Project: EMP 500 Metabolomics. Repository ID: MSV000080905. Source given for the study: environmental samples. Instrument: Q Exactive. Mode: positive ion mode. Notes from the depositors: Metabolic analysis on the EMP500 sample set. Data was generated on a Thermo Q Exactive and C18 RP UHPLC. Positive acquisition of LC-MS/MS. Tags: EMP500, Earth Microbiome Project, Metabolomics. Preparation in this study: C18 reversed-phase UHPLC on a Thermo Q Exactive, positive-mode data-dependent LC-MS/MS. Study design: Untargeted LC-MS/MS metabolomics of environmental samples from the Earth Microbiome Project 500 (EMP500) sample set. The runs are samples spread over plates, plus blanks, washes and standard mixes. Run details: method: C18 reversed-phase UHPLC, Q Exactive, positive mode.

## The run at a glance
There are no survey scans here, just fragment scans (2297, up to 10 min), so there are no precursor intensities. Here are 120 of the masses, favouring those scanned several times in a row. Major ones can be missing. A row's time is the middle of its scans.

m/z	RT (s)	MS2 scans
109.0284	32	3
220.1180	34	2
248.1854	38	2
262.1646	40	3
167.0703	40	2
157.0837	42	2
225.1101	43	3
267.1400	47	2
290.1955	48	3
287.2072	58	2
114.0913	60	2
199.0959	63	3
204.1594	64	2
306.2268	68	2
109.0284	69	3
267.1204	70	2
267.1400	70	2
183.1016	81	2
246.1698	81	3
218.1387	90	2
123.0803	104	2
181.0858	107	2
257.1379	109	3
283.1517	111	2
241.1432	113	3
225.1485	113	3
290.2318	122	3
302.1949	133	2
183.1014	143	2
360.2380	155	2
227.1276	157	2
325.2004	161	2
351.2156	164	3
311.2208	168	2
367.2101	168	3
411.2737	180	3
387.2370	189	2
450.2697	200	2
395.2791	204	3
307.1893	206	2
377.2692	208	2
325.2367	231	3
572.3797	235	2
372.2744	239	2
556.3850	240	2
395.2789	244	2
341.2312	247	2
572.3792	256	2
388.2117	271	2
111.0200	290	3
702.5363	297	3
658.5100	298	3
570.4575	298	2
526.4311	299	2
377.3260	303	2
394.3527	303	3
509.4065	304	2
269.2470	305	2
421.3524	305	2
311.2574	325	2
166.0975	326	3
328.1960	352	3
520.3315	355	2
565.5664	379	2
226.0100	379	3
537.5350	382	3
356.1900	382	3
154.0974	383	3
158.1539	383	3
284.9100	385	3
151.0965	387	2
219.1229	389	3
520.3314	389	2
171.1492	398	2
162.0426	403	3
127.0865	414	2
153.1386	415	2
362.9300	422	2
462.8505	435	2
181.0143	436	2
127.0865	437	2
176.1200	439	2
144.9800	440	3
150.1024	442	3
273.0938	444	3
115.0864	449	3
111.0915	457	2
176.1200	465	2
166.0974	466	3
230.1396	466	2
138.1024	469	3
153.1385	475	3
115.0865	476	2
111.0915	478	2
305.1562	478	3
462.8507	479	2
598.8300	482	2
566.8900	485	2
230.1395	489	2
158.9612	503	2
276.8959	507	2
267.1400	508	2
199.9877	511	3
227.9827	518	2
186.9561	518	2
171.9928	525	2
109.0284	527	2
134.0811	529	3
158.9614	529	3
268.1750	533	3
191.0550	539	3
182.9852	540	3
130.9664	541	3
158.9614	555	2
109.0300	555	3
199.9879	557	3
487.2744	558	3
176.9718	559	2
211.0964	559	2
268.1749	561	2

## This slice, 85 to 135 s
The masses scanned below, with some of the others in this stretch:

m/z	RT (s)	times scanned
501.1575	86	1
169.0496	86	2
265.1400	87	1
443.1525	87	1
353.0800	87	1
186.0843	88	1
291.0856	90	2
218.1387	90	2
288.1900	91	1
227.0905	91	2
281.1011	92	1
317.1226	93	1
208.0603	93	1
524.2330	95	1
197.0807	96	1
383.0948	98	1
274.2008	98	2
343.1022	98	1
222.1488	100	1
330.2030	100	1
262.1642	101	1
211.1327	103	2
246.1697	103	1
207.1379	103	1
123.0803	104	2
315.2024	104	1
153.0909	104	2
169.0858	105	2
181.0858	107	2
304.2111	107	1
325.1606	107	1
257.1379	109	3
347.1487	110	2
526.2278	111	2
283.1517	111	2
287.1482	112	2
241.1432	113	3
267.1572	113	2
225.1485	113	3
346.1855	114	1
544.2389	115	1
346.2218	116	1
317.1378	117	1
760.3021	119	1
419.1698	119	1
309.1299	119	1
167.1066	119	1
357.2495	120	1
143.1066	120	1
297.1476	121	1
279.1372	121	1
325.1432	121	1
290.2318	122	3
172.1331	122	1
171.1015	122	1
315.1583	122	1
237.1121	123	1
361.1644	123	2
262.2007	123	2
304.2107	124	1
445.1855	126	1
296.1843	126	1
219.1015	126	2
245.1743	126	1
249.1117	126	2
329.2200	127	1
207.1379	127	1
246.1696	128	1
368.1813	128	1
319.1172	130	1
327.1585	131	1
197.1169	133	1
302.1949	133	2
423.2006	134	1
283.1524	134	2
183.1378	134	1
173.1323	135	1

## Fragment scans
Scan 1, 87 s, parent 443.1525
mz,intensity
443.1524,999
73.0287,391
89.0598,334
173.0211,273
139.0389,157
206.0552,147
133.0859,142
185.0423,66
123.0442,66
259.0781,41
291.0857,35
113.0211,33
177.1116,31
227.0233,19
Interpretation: Best ion formula, uncertain: C19H24N4NaO7+. This ion alone may not settle the call.
Peak formulas, by exact mass: m/z 73.0287 C3H5O2+; m/z 89.0598 C4H9O2+; m/z 113.0211 C3H6NaO3+; m/z 123.0442 C7H7O2+; m/z 133.0859 C6H13O3+; m/z 139.0389 C7H7O3+; m/z 173.0211 C8H6NaO3+; m/z 185.0423 C6H10NaO5+; m/z 206.0552 C9H8N3O3+; m/z 259.0781 C9H16NaO7+; m/z 443.1524 precursor

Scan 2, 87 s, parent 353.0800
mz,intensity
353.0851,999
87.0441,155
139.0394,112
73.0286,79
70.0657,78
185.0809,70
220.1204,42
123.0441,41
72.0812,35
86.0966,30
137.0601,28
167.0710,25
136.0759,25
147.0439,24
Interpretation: Formula candidates: C15H17N2O6S+ 0.75. Top candidate: [M+H]+ of C15H16N2O6S. Assuming C15H17N2O6S+: assigned product ions: 185.0809 C9H13O4+, 167.0710 C9H11O3+, 147.0439 C9H7O2+, 139.0394 C7H7O3+, 137.0601 C8H9O2+, 136.0759 C8H10NO+, 123.0441 C7H7O2+, 87.0441 C4H7O2+, 86.0966 C5H12N+, 73.0286 C3H5O2+, 72.0812 C4H10N+, 70.0657 C4H8N+.

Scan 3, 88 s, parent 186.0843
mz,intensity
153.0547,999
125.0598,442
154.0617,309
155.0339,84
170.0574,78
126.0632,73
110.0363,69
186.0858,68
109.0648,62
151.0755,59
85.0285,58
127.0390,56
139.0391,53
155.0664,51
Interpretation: [M+H]+ of C9H12O4; probably 3,4,5-Trimethoxyphenol, COc1cc(O)cc(OC)c1OC or a near isomer. What was isolated is the M+1 isotope of that ion.

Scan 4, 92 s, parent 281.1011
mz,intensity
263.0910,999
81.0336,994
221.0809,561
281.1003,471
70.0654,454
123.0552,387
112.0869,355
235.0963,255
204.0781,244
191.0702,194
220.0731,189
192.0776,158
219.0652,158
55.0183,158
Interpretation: Precursor loses H2O to 263.0910, CH2O2 to 235.0963, C2H4O2 to 221.0809. Fragments with one fitting formula: 123.0552 C6H7N2O+, 112.0869 C5H10N3+, 81.0336 C5H5O+, 70.0654 C4H8N+, 55.0183 C3H3O+. Commonly read as 70.0654 (proline immonium), though other structures fit.

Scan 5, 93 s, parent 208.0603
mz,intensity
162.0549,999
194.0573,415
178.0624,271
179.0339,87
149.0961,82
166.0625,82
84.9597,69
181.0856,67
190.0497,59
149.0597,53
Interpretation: C10H10NO4+; most likely C10H9NO4 as [M+H]+. No structure assigned.
Peak formulas, by exact mass: m/z 149.0597 C9H9O2+ (CHNO2 lost); m/z 162.0549 C9H8NO2+ (CH2O2 lost); m/z 179.0339 C9H7O4+ (CH3N lost); m/z 190.0497 C10H8NO3+ (H2O lost)

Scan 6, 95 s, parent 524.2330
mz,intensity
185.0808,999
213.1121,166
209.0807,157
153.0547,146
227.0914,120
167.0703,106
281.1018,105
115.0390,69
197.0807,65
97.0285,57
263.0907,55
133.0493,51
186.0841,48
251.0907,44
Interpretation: C22H38NO13+; most likely C22H34O13 as [M+NH4]+. No structure assigned.
Peak formulas, by exact mass: m/z 97.0285 C5H5O2+; m/z 115.0390 C5H7O3+; m/z 133.0493 C5H9O4+; m/z 153.0547 C8H9O3+; m/z 167.0703 C9H11O3+; m/z 185.0808 C9H13O4+; m/z 197.0807 C10H13O4+; m/z 209.0807 C11H13O4+; m/z 213.1121 C11H17O4+; m/z 227.0914 C11H15O5+; m/z 251.0907 C13H15O5+; m/z 263.0907 C14H15O5+; m/z 281.1018 C14H17O6+

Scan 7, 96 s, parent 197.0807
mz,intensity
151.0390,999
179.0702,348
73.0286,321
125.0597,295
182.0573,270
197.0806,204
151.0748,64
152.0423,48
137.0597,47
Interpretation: Composition C10H13O4+; not identified further. Likely class: Organooxygen compounds.
Peak formulas, by exact mass: m/z 73.0286 C3H5O2+; m/z 125.0597 C7H9O2+ (C3H4O2 lost); m/z 137.0597 C8H9O2+ (C2H4O2 lost); m/z 151.0390 C8H7O3+ (C2H6O lost); m/z 151.0748 C9H11O2+ (CH2O2 lost); m/z 179.0702 C10H11O3+ (H2O lost); m/z 182.0573 C9H10O4+•; m/z 197.0806 precursor

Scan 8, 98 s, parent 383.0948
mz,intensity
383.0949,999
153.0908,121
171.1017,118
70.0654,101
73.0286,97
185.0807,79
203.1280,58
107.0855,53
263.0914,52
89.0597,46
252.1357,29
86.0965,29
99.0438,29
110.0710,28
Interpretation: Fragments with one fitting formula: 171.1017 C9H15O3+, 110.0710 C5H8N3+, 107.0855 C8H11+, 99.0438 C5H7O2+, 89.0597 C4H9O2+, 86.0965 C5H12N+, 73.0286 C3H5O2+, 70.0654 C4H8N+. Commonly read as 110.0710 (histidine immonium), 89.0597 (polyethylene glycol unit), 86.0965 (leucine or isoleucine immonium), though other structures fit.

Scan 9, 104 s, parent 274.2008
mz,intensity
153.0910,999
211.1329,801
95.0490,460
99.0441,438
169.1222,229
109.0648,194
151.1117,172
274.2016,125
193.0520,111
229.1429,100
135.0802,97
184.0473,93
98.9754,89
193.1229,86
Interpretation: C14H28NO4+; most likely C14H24O4 as [M+NH4]+. No structure assigned.
Peak formulas, by exact mass: m/z 95.0490 C6H7O+; m/z 99.0441 C5H7O2+; m/z 109.0648 C7H9O+; m/z 135.0802 C9H11O+; m/z 169.1222 C10H17O2+; m/z 193.1229 C12H17O2+; m/z 211.1329 C12H19O3+; m/z 229.1429 C12H21O4+ (C2H7N lost); m/z 274.2016 precursor

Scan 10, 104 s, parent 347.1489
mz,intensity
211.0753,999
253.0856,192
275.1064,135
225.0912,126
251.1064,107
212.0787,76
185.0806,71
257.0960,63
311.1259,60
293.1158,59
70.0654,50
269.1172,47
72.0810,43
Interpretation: Tentatively Oc1ccc2cc1-c1cc(ccc1O)CC(O)C(O)CC(O)C(O)C2 or a related isomer (C19H22O6, [M+H]+).
Chance of each structure for C19H22O6 [M+H]+: Oc1ccc2cc1-c1cc(ccc1O)CC(O)C(O)CC(O)C(O)C2 35%; Oc1ccc2cc1-c1cc(ccc1O)CC(O)C(O)C(O)CC(O)C2 11%; something else 54%
Peak formulas, by exact mass: m/z 185.0806 C9H13O4+; m/z 211.0753 C14H11O2+; m/z 225.0912 C15H13O2+; m/z 251.1064 C17H15O2+; m/z 253.0856 C16H13O3+; m/z 257.0960 C19H13O+; m/z 269.1172 C17H17O3+ (C2H6O3 lost); m/z 275.1064 C19H15O2+

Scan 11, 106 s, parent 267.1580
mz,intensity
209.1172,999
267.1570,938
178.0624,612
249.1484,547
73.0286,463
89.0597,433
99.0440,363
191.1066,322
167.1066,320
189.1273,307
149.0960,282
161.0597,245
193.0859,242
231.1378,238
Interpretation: Precursor loses H2O to 249.1484, 2 H2O to 231.1378. Formula candidates: C15H23O4+ 0.87. Assuming C15H23O4+: assigned product ions: 249.1484 C15H21O3+, 231.1378 C15H19O2+, 209.1172 C12H17O3+, 193.0859 C11H13O3+, 191.1066 C12H15O2+, 189.1273 C13H17O+, 167.1066 C10H15O2+, 149.0960 C10H13O+, 99.0440 C5H7O2+, 73.0286 C3H5O2+.

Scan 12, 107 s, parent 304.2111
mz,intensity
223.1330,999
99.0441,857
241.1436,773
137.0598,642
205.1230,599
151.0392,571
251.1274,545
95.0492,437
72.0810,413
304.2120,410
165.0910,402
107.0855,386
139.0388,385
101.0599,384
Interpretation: Best ion formula, uncertain: C15H30NO5+. This ion alone may not settle the call.
Peak formulas, by exact mass: m/z 72.0810 C4H10N+; m/z 95.0492 C6H7O+; m/z 99.0441 C5H7O2+; m/z 101.0599 C5H9O2+; m/z 107.0855 C8H11+; m/z 137.0598 C8H9O2+; m/z 139.0388 C7H7O3+; m/z 151.0392 C8H7O3+; m/z 165.0910 C10H13O2+; m/z 205.1230 C13H17O2+; m/z 223.1330 C13H19O3+; m/z 241.1436 C13H21O4+; m/z 304.2120 precursor

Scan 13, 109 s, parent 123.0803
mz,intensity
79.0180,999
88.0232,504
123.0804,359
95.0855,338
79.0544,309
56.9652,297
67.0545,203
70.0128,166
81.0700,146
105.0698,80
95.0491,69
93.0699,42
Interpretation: C8H11O+; most likely C8H10O as [M+H]+. No structure assigned.
Peak formulas, by exact mass: m/z 67.0545 C5H7+ (C3H4O lost); m/z 79.0180 C5H3O+ (C3H8 lost); m/z 79.0544 C6H7+ (C2H4O lost); m/z 81.0700 C6H9+ (C2H2O lost); m/z 93.0699 C7H9+ (CH2O lost); m/z 95.0491 C6H7O+ (C2H4 lost); m/z 95.0855 C7H11+ (CO lost); m/z 105.0698 C8H9+ (H2O lost); m/z 123.0804 precursor

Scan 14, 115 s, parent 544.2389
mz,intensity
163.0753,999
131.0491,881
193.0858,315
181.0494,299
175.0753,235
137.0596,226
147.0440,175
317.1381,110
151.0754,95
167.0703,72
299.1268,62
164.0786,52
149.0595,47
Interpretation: Best ion formula, uncertain: C25H38NO12+. This ion alone may not settle the call.
Peak formulas, by exact mass: m/z 131.0491 C9H7O+; m/z 137.0596 C8H9O2+; m/z 147.0440 C9H7O2+; m/z 149.0595 C9H9O2+; m/z 151.0754 C9H11O2+; m/z 163.0753 C10H11O2+; m/z 167.0703 C9H11O3+; m/z 175.0753 C11H11O2+; m/z 181.0494 C9H9O4+; m/z 193.0858 C11H13O3+; m/z 299.1268 C18H19O4+; m/z 317.1381 C18H21O5+

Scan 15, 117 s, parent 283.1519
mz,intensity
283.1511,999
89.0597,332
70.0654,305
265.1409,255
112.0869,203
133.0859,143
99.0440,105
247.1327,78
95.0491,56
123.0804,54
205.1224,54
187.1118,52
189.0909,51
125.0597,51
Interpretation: Precursor loses H2O to 265.1409. Fragments with one fitting formula: 133.0859 C6H13O3+, 112.0869 C5H10N3+, 99.0440 C5H7O2+, 89.0597 C4H9O2+, 70.0654 C4H8N+. Commonly read as 133.0859 (polyethylene glycol unit), 89.0597 (polyethylene glycol unit), 70.0654 (proline immonium), though other structures fit.

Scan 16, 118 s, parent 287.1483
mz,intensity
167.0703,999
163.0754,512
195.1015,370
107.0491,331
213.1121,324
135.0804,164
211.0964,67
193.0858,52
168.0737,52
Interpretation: C14H23O6+; most likely C14H22O6 as [M+H]+. No structure assigned.
Chance of each structure for C14H22O6 [M+H]+: COc1cc(CCCO)cc(OC)c1OC(CO)CO 14%; something else 86%
Peak formulas, by exact mass: m/z 107.0491 C7H7O+; m/z 135.0804 C9H11O+; m/z 167.0703 C9H11O3+; m/z 193.0858 C11H13O3+; m/z 195.1015 C11H15O3+ (C3H8O3 lost); m/z 211.0964 C11H15O4+ (C3H8O2 lost); m/z 213.1121 C11H17O4+ (C3H6O2 lost)

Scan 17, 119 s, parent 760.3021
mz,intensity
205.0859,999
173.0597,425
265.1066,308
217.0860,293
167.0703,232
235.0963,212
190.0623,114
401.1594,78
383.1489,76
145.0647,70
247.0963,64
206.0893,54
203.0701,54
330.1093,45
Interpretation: Level 2: Eleutheroside E | C34H46O18 | [M+NH4]+ | C(O)C1OC(Oc2c(OC)cc(C3OCC4C(c5cc(OC)c(OC6OC(CO)C(O)C(O)C6O)c(OC)c5)OCC34)cc2OC)C(O)C(O)C1O Stereochemistry is not determined. Compound class: Lignans, neolignans and related compounds > Lignan glycosides.
Peak formulas, by exact mass: m/z 145.0647 C10H9O+; m/z 167.0703 C9H11O3+; m/z 173.0597 C11H9O2+; m/z 190.0623 C11H10O3+•; m/z 203.0701 C12H11O3+; m/z 205.0859 C12H13O3+; m/z 217.0860 C13H13O3+; m/z 235.0963 C13H15O4+; m/z 247.0963 C14H15O4+; m/z 265.1066 C14H17O5+; m/z 383.1489 C22H23O6+; m/z 401.1594 C22H25O7+

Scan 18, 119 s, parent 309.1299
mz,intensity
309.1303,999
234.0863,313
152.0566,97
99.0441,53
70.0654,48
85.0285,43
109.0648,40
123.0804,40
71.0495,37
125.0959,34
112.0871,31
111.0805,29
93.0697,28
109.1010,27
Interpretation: Fragments with one fitting formula: 125.0959 C8H13O+, 123.0804 C8H11O+, 112.0871 C5H10N3+, 111.0805 C7H11O+, 109.1010 C8H13+, 109.0648 C7H9O+, 99.0441 C5H7O2+, 93.0697 C7H9+, 85.0285 C4H5O2+, 71.0495 C4H7O+, 70.0654 C4H8N+. Commonly read as 70.0654 (proline immonium), though other structures fit. Formula candidates: C12H25N2O3S2+ 0.18.

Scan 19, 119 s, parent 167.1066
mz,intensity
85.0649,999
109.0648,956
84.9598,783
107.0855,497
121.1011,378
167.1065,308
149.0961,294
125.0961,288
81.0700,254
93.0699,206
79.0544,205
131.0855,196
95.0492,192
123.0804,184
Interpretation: Composition C10H15O2+; not identified further. May be an in-source fragment.
Peak formulas, by exact mass: m/z 79.0544 C6H7+ (C4H8O2 lost); m/z 81.0700 C6H9+ (C4H6O2 lost); m/z 85.0649 C5H9O+ (C5H6O lost); m/z 93.0699 C7H9+ (C3H6O2 lost); m/z 95.0492 C6H7O+ (C4H8O lost); m/z 107.0855 C8H11+ (C2H4O2 lost); m/z 109.0648 C7H9O+ (C3H6O lost); m/z 121.1011 C9H13+ (CH2O2 lost); m/z 123.0804 C8H11O+ (C2H4O lost); m/z 125.0961 C8H13O+ (C2H2O lost); m/z 131.0855 C10H11+ (2 H2O lost); m/z 149.0961 C10H13O+ (H2O lost); m/z 167.1065 precursor

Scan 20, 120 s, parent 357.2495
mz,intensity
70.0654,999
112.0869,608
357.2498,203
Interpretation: Best ion formula, uncertain: C17H33N4O4+. This ion alone may not settle the call.
Peak formulas, by exact mass: m/z 70.0654 C4H8N+; m/z 112.0869 C5H10N3+; m/z 357.2498 precursor

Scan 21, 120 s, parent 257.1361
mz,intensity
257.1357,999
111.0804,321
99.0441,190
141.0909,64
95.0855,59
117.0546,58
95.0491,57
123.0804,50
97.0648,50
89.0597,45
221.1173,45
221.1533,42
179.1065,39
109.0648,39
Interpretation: C11H22NaO5+; most likely C11H22O5 as [M+Na]+. No structure assigned. This ion alone may not settle the call.
Peak formulas, by exact mass: m/z 89.0597 C4H9O2+; m/z 95.0491 C6H7O+; m/z 95.0855 C7H11+; m/z 97.0648 C6H9O+; m/z 99.0441 C5H7O2+; m/z 109.0648 C7H9O+; m/z 111.0804 C7H11O+; m/z 117.0546 C5H9O3+; m/z 123.0804 C8H11O+; m/z 141.0909 C8H13O2+; m/z 179.1065 C11H15O2+; m/z 257.1357 precursor

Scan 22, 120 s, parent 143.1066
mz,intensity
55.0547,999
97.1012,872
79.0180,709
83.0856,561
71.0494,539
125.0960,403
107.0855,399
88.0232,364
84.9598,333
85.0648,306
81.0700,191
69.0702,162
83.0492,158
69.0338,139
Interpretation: Composition C8H15O2+; not identified further.
Peak formulas, by exact mass: m/z 55.0547 C4H7+ (C4H8O2 lost); m/z 69.0338 C4H5O+ (C4H10O lost); m/z 69.0702 C5H9+ (C3H6O2 lost); m/z 71.0494 C4H7O+ (C4H8O lost); m/z 81.0700 C6H9+ (C2H6O2 lost); m/z 83.0492 C5H7O+ (C3H8O lost); m/z 83.0856 C6H11+ (C2H4O2 lost); m/z 85.0648 C5H9O+ (C3H6O lost); m/z 97.1012 C7H13+ (CH2O2 lost); m/z 107.0855 C8H11+ (2 H2O lost); m/z 125.0960 C8H13O+ (H2O lost)

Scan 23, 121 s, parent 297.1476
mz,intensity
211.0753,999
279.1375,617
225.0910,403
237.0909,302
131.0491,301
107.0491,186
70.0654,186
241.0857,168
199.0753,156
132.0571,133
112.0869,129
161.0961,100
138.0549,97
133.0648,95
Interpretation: Precursor loses H2O to 279.1375, C4H8 to 241.0857. Fragments with one fitting formula: 112.0869 C5H10N3+, 107.0491 C7H7O+, 70.0654 C4H8N+. Commonly read as 70.0654 (proline immonium), though other structures fit. Formula candidates: C14H22ClN4O+ 0.21.

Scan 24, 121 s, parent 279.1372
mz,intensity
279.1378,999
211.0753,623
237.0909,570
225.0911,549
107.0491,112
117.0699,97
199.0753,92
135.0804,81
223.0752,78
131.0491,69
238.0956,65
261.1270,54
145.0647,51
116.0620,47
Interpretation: C19H19O2+; most likely C19H18O2 as [M+H]+. No structure assigned.
Peak formulas, by exact mass: m/z 107.0491 C7H7O+; m/z 117.0699 C9H9+; m/z 131.0491 C9H7O+; m/z 135.0804 C9H11O+; m/z 145.0647 C10H9O+; m/z 199.0753 C13H11O2+ (C6H8 lost); m/z 211.0753 C14H11O2+ (C5H8 lost); m/z 223.0752 C15H11O2+ (C4H8 lost); m/z 225.0911 C15H13O2+ (C4H6 lost); m/z 237.0909 C16H13O2+ (C3H6 lost); m/z 261.1270 C19H17O+ (H2O lost); m/z 279.1378 precursor

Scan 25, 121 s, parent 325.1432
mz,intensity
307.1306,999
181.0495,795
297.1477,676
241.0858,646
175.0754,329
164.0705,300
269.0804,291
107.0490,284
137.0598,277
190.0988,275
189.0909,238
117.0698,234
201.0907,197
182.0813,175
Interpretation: Precursor loses CO to 297.1477, C4H8 to 269.0804. Fragments with one fitting formula: 137.0598 C8H9O2+, 117.0698 C9H9+, 107.0490 C7H7O+.

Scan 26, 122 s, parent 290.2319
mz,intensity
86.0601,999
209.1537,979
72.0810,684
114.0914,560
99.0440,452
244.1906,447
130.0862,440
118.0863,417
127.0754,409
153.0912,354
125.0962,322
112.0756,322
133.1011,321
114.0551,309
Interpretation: Best ion formula, uncertain: C15H32NO4+. A better scan would help confirm this.
Peak formulas, by exact mass: m/z 99.0440 C5H7O2+; m/z 125.0962 C8H13O+; m/z 127.0754 C7H11O2+; m/z 133.1011 C10H13+; m/z 153.0912 C9H13O2+; m/z 209.1537 C13H21O2+; m/z 244.1906 C13H26NO3+ (C2H6O lost)

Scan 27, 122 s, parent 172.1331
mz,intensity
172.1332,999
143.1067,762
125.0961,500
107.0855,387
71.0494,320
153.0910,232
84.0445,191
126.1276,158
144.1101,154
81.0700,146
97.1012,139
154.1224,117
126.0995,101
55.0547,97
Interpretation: Composition C9H18NO2+; not identified further.
Peak formulas, by exact mass: m/z 55.0547 C4H7+; m/z 71.0494 C4H7O+; m/z 81.0700 C6H9+ (C3H9NO2 lost); m/z 84.0445 C4H6NO+ (C5H12O lost); m/z 97.1012 C7H13+ (C2H5NO2 lost); m/z 107.0855 C8H11+; m/z 125.0961 C8H13O+ (CH5NO lost); m/z 126.1276 C8H16N+ (CH2O2 lost); m/z 143.1067 C8H15O2+ (CH3N lost); m/z 154.1224 C9H16NO+ (H2O lost); m/z 172.1332 precursor

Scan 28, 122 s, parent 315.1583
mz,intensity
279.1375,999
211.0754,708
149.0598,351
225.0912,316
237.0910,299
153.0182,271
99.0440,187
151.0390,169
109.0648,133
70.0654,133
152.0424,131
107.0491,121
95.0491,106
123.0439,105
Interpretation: Precursor loses 2 H2O to 279.1375. Fragments with one fitting formula: 123.0439 C7H7O2+, 109.0648 C7H9O+, 107.0491 C7H7O+, 99.0440 C5H7O2+, 95.0491 C6H7O+, 70.0654 C4H8N+.

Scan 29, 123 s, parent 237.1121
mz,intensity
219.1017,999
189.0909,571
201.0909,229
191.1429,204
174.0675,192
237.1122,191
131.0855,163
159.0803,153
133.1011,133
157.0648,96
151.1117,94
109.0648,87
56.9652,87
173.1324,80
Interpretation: Composition C13H17O4+; not identified further.
Peak formulas, by exact mass: m/z 109.0648 C7H9O+; m/z 131.0855 C10H11+; m/z 133.1011 C10H13+; m/z 151.1117 C10H15O+ (C3H2O3 lost); m/z 157.0648 C11H9O+; m/z 159.0803 C11H11O+ (C2H6O3 lost); m/z 174.0675 C11H10O2+•; m/z 189.0909 C12H13O2+ (CH4O2 lost); m/z 201.0909 C13H13O2+ (2 H2O lost); m/z 219.1017 C13H15O3+ (H2O lost); m/z 237.1122 precursor

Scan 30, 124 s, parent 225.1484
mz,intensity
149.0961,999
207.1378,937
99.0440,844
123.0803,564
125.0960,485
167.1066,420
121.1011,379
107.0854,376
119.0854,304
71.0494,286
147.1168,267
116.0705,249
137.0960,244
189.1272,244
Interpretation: C13H21O3+; most likely C13H20O3 as [M+H]+. No structure assigned.
Peak formulas, by exact mass: m/z 71.0494 C4H7O+; m/z 99.0440 C5H7O2+; m/z 107.0854 C8H11+; m/z 119.0854 C9H11+; m/z 121.1011 C9H13+; m/z 123.0803 C8H11O+; m/z 125.0960 C8H13O+; m/z 137.0960 C9H13O+ (C4H8O2 lost); m/z 147.1168 C11H15+ (C2H6O3 lost); m/z 149.0961 C10H13O+ (C3H8O2 lost); m/z 167.1066 C10H15O2+ (C3H6O lost); m/z 189.1272 C13H17O+ (2 H2O lost); m/z 207.1378 C13H19O2+ (H2O lost)

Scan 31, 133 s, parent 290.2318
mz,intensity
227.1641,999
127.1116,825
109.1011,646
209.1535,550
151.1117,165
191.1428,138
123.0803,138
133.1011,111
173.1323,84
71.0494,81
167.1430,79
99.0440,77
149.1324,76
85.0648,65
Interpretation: C15H32NO4+; most likely C15H28O4 as [M+NH4]+. No structure assigned.
Peak formulas, by exact mass: m/z 71.0494 C4H7O+; m/z 85.0648 C5H9O+; m/z 99.0440 C5H7O2+; m/z 109.1011 C8H13+; m/z 123.0803 C8H11O+; m/z 127.1116 C8H15O+; m/z 133.1011 C10H13+; m/z 149.1324 C11H17+; m/z 151.1117 C10H15O+; m/z 173.1323 C13H17+; m/z 191.1428 C13H19O+; m/z 209.1535 C13H21O2+; m/z 227.1641 C13H23O3+

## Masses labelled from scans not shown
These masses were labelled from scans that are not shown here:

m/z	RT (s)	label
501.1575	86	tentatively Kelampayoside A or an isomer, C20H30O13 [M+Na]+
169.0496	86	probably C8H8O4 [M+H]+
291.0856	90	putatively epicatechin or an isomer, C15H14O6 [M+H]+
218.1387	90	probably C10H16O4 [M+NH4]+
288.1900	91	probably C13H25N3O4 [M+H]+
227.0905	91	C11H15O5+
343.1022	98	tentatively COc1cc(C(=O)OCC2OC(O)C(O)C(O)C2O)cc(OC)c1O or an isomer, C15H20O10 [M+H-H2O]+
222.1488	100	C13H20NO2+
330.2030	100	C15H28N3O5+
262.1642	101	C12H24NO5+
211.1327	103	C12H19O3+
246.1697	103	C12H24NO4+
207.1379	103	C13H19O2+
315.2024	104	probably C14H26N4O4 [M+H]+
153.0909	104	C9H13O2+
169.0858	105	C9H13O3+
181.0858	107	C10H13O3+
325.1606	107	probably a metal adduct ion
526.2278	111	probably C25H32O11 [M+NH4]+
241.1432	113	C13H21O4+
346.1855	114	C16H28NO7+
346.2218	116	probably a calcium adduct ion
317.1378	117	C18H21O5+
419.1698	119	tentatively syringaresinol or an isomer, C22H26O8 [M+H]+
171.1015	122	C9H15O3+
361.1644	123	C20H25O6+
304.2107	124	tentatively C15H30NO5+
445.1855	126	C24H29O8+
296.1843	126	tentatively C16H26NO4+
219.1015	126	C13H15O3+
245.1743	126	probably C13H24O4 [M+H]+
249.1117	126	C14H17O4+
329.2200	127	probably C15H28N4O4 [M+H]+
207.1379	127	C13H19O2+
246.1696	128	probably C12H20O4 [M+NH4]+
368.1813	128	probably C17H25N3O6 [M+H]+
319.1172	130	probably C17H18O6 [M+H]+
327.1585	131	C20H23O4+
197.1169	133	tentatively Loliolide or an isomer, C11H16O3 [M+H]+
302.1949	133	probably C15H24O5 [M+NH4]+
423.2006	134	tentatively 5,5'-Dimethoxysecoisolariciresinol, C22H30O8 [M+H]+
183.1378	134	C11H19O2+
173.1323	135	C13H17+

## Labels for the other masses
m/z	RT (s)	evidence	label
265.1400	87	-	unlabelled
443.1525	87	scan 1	tentatively C19H24N4NaO7+
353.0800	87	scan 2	unlabelled
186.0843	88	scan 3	perhaps an isotope peak of C9H13O4+
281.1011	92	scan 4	unlabelled
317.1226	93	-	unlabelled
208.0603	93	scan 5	probably C10H9NO4 [M+H]+
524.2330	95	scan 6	probably C22H34O13 [M+NH4]+
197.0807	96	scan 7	C10H13O4+
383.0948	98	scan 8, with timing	probably [M+Na]+ of the molecule that gives 343.1022 (tentatively COc1cc(C(=O)OCC2OC(O)C(O)C(O)C2O)cc(OC)c1O or an isomer)
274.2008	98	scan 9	probably C14H24O4 [M+NH4]+
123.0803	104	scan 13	probably C8H10O [M+H]+
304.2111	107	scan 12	tentatively C15H30NO5+
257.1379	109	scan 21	probably C11H22O5 [M+Na]+
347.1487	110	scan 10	tentatively Oc1ccc2cc1-c1cc(ccc1O)CC(O)C(O)CC(O)C(O)C2 or an isomer, C19H22O6 [M+H]+
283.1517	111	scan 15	unlabelled
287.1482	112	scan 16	probably C14H22O6 [M+H]+
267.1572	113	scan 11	unlabelled
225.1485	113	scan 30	probably C13H20O3 [M+H]+
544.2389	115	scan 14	tentatively C25H38NO12+
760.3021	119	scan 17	putatively Eleutheroside E or an isomer, C34H46O18 [M+NH4]+
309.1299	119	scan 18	unlabelled
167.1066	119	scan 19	C10H15O2+
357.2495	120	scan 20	tentatively C17H33N4O4+
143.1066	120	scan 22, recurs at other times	C8H15O2+ (perhaps background, or a peak's tail)
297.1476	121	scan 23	unlabelled
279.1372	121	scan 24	probably C19H18O2 [M+H]+
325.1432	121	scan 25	unlabelled
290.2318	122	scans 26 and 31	probably C15H28O4 [M+NH4]+
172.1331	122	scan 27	C9H18NO2+
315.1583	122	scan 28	unlabelled
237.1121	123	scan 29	C13H17O4+
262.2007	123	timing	probably [M+NH4]+ of the molecule that gives 245.1743 (C13H24O4)
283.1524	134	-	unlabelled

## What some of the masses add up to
- At 98 s, 2 masses probably come from one molecule, tentatively COc1cc(C(=O)OCC2OC(O)C(O)C(O)C2O)cc(OC)c1O or an isomer (C15H20O10): 343.1022 [M+H-H2O]+ and 383.0948 [M+Na]+.
- At 126 s, 2 masses probably come from one molecule, C13H24O4: 245.1743 [M+H]+ and 262.2007 [M+NH4]+.